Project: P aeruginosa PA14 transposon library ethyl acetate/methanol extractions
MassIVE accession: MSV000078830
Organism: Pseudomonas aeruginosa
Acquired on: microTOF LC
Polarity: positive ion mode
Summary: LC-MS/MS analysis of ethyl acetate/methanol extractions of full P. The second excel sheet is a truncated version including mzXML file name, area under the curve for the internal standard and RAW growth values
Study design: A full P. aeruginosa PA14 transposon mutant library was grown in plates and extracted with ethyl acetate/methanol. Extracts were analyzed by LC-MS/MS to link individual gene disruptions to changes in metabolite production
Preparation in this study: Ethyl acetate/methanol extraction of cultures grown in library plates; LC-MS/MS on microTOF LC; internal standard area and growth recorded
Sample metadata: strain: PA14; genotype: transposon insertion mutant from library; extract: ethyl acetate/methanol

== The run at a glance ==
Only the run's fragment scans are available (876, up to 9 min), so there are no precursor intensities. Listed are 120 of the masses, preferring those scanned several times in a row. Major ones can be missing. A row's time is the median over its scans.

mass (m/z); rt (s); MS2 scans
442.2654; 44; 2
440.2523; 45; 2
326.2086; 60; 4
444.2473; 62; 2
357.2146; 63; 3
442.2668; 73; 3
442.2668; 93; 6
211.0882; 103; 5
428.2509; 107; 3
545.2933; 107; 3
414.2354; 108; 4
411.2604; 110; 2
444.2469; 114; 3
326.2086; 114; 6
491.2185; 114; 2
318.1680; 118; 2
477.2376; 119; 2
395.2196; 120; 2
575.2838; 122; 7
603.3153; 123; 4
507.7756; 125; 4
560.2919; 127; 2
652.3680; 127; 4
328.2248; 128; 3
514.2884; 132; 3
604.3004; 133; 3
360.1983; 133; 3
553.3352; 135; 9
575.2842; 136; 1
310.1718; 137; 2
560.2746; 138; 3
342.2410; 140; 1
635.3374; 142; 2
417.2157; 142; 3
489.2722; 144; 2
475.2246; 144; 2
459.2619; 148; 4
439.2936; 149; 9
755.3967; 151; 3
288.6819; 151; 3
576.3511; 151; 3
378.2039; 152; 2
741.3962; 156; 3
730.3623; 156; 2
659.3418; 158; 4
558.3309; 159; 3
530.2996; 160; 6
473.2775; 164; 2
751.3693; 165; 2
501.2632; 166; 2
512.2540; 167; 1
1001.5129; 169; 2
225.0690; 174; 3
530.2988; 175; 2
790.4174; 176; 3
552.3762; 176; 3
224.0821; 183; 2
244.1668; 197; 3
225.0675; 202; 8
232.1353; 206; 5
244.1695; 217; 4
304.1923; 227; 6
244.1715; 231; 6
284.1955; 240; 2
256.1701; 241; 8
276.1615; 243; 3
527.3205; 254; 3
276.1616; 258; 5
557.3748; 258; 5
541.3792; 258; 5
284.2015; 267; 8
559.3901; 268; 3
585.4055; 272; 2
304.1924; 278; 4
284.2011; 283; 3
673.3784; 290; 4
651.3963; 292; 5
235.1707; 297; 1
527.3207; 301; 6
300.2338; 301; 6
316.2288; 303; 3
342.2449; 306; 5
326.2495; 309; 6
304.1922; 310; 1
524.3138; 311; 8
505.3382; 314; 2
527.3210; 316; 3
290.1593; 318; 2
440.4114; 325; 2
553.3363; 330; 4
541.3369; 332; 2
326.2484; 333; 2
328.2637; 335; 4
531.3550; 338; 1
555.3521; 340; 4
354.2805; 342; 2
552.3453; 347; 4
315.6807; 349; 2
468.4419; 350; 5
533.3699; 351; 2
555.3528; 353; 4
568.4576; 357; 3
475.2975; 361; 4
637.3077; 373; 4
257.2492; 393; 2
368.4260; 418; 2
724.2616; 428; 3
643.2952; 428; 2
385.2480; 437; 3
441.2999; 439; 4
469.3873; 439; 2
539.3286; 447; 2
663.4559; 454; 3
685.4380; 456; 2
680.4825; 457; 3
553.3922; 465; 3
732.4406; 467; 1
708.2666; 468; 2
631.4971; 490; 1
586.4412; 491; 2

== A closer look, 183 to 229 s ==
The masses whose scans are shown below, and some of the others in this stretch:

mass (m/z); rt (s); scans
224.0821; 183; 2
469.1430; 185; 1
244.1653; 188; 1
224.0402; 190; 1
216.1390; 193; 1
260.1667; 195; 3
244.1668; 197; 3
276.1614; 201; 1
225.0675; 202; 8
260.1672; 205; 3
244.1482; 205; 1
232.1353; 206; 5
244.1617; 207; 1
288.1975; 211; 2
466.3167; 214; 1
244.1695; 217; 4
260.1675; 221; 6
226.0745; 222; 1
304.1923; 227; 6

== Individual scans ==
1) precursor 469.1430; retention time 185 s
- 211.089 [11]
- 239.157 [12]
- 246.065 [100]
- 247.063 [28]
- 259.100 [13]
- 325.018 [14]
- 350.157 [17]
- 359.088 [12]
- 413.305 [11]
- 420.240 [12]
Likely phenazine-1-carboxamide, NC(=O)c1cccc2nc3ccccc3nc12 (C13H9N3O, [2M+Na]+). Estimated probability 0.86. Class: Diazanaphthalenes. Another ion of the same compound would help confirm this.
Annotated peaks:
  259.100 = C16H11N4+
  359.088 = C21H12N4NaO+

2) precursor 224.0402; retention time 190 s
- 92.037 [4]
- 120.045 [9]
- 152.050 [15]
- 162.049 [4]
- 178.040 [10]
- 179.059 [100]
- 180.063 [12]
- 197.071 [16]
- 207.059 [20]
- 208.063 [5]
Likely Dihydroaeruginoic acid, O=C(O)C1CSC(c2ccccc2O)=N1 (C10H9NO3S, [M+H]+). Estimated probability 0.76.
Ranked candidates for C10H9NO3S [M+H]+:
  0.76 Dihydroaeruginoic acid, O=C(O)C1CSC(c2ccccc2O)=N1
  0.24 other
Annotated peaks:
  120.045 = C7H6NO+

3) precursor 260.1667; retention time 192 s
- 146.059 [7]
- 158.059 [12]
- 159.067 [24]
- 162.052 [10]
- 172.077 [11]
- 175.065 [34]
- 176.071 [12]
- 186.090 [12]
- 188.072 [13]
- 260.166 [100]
Probably not a sample metabolite as such: calcium adduct ion, CaC15H26N+. Estimated probability 0.70.

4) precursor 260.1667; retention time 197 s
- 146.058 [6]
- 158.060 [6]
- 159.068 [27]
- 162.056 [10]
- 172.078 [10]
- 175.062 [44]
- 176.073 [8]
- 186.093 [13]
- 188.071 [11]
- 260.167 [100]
Probably not a sample metabolite as such: calcium adduct ion, CaC15H26N+. Estimated probability 0.70.

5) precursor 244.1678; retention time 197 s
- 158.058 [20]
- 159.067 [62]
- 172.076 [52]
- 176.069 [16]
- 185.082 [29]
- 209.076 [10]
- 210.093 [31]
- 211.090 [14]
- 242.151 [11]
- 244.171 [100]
Best ion formula, uncertain: C16H22NO+.

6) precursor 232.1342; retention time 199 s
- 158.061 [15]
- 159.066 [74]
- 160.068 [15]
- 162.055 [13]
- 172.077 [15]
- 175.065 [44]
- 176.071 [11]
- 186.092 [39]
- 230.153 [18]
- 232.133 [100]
C14H18NO2+; most likely C14H17NO2 as [M+H]+. No structure assigned. Estimated probability 0.93. Class: Quinolines and derivatives. A better scan would help confirm this.
Ranked candidates for C14H17NO2 [M+H]+:
  0.45 1-hydroxy-2-pentylquinolin-4-one, CCCCCc1cc(=O)c2ccccc2n1O
  0.55 other
Annotated peaks:
  158.061 = C10H8NO+
  162.055 = C9H8NO2+
  172.077 = C11H10NO+
  186.092 = C12H12NO+
  232.133 = C14H18NO2+ (precursor)

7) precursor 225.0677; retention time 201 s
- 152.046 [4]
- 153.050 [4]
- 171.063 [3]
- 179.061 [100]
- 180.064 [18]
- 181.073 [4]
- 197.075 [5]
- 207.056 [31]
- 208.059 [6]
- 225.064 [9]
[M+H]+ of C13H8N2O2; best candidate, uncertain: phenazine-1-carboxylic acid, O=C(O)c1cccc2nc3ccccc3nc12. A better scan would help confirm this. Estimated probability 0.64.
Ranked candidates for C13H8N2O2 [M+H]+:
  0.64 phenazine-1-carboxylic acid, O=C(O)c1cccc2nc3ccccc3nc12
  0.36 other
Annotated peaks:
  179.061 = C12H7N2+
  207.056 = C13H7N2O+
  225.064 = C13H9N2O2+ (precursor)

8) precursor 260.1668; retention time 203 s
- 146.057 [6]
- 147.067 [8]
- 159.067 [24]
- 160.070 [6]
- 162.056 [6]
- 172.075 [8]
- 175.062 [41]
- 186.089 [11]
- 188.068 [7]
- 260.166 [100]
Probably not a sample metabolite as such: calcium adduct ion, CaC15H26N+. Estimated probability 0.70.

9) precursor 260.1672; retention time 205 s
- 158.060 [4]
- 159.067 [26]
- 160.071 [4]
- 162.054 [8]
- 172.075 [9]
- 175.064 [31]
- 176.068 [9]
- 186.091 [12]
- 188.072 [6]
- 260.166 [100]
Probably not a sample metabolite as such: calcium adduct ion, CaC15H26N+. Estimated probability 0.70.

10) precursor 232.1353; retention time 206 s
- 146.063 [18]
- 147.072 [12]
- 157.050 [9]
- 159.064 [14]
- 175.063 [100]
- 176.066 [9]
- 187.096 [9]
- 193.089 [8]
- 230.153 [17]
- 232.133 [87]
C14H18NO2+; most likely C14H17NO2 as [M+H]+. No structure assigned. A better scan would help confirm this. Estimated probability 0.72.
Ranked candidates for C14H17NO2 [M+H]+:
  0.13 3-hydroxy-2-pentyl-1H-quinolin-4-one, CCCCCc1nc2ccccc2c(O)c1O (in silico)
  0.87 other

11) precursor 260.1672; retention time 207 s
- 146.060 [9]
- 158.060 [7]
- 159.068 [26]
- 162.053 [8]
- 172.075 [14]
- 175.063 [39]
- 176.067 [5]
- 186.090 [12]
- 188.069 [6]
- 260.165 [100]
Probably not a sample metabolite as such: calcium adduct ion, CaC15H26N+. Estimated probability 0.70.

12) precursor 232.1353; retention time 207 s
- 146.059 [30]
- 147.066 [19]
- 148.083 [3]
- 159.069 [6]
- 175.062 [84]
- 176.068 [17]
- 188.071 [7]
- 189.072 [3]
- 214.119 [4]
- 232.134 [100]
C14H18NO2+; most likely C14H17NO2 as [M+H]+. No structure assigned. Estimated probability 0.88. Class: Quinolines and derivatives.
Ranked candidates for C14H17NO2 [M+H]+:
  0.14 3-hydroxy-2-pentyl-1H-quinolin-4-one, CCCCCc1nc2ccccc2c(O)c1O (in silico)
  0.86 other
Annotated peaks:
  146.059 = C9H8NO+
  188.071 = C11H10NO2+
  232.134 = C14H18NO2+ (precursor)

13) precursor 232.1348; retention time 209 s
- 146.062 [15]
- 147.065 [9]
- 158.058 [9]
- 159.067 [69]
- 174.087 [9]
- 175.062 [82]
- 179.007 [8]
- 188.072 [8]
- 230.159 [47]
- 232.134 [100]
C14H18NO2+; most likely C14H17NO2 as [M+H]+. No structure assigned. Estimated probability 0.78.
Annotated peaks:
  188.072 = C11H10NO2+
  232.134 = C14H18NO2+ (precursor)

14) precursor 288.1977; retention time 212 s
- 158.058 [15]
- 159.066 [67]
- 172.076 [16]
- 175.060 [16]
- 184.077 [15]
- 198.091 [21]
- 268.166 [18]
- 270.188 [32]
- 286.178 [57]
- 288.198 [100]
The ion is C18H26NO2+.

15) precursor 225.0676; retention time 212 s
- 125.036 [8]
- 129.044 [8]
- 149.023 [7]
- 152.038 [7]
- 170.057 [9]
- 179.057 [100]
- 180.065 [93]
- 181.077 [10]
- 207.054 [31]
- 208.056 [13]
The ion is C13H9N2O2+. A better scan would help confirm this. Much of the strong signal is not assigned to this ion.

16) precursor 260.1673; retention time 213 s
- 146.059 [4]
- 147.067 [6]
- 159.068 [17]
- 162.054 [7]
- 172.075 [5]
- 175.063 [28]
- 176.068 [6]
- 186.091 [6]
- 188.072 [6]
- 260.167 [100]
Probably not a sample metabolite as such: calcium adduct ion, CaC15H26N+. Estimated probability 0.70.

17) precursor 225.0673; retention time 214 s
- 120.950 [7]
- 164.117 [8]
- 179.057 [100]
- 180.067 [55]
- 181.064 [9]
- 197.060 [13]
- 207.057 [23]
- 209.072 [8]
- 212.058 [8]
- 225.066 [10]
The ion is C13H9N2O2+. A better scan would help confirm this.

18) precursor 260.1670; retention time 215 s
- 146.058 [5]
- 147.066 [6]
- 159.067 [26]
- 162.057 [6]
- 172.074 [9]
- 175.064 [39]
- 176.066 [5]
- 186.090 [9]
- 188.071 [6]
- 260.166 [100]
Probably not a sample metabolite as such: calcium adduct ion, CaC15H26N+. Estimated probability 0.70.

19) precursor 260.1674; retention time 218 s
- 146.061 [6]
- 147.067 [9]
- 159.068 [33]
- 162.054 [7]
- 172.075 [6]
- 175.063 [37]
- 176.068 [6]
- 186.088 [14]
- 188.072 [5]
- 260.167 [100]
Probably not a sample metabolite as such: calcium adduct ion, CaC15H26N+. Estimated probability 0.70.

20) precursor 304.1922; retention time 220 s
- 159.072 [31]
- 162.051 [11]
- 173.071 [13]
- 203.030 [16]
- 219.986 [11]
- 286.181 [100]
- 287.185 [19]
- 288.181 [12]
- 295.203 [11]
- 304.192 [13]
Best ion formula, uncertain: C18H26NO3+.

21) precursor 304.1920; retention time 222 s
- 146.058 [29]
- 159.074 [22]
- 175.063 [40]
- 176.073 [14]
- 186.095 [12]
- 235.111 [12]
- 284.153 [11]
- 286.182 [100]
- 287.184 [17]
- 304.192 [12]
Best ion formula, uncertain: C18H26NO3+. Estimated probability 0.59.
Annotated peaks:
  146.058 = C9H8NO+
  286.182 = C18H24NO2+
  304.192 = C18H26NO3+ (precursor)

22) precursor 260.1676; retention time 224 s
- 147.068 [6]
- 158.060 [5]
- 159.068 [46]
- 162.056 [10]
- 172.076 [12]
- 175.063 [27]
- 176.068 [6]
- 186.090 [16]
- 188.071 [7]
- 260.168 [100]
Probably not a sample metabolite as such: calcium adduct ion, CaC15H26N+. Estimated probability 0.70.

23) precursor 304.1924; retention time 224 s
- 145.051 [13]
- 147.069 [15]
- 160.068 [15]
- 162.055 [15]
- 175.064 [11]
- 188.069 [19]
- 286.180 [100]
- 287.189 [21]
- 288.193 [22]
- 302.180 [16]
The ion is C18H26NO3+. Estimated probability 0.90. Class: Quinolines and derivatives. A better scan would help confirm this.
Annotated peaks:
  162.055 = C9H8NO2+
  188.069 = C11H10NO2+
  286.180 = C18H24NO2+

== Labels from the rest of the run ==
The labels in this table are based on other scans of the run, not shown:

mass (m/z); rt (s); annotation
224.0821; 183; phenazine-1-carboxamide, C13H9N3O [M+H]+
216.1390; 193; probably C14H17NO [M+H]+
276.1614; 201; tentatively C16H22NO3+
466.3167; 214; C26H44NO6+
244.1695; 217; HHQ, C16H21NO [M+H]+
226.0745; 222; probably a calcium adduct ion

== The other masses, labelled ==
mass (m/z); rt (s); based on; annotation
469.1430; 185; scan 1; likely phenazine-1-carboxamide, C13H9N3O [2M+Na]+
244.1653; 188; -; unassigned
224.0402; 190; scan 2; likely Dihydroaeruginoic acid, C10H9NO3S [M+H]+
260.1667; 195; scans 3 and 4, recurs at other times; probably a calcium adduct ion (perhaps background, or a peak's tail)
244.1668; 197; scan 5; tentatively C16H22NO+
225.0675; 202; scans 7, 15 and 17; tentatively phenazine-1-carboxylic acid, C13H8N2O2 [M+H]+
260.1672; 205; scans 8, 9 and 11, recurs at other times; probably a calcium adduct ion (perhaps background, or a peak's tail)
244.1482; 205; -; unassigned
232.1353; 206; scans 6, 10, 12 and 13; probably C14H17NO2 [M+H]+
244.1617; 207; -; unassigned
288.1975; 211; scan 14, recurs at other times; probably C18H26NO2+ (perhaps background, or a peak's tail)
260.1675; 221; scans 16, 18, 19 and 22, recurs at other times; probably a calcium adduct ion (perhaps background, or a peak's tail)
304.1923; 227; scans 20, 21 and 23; tentatively C18H26NO3+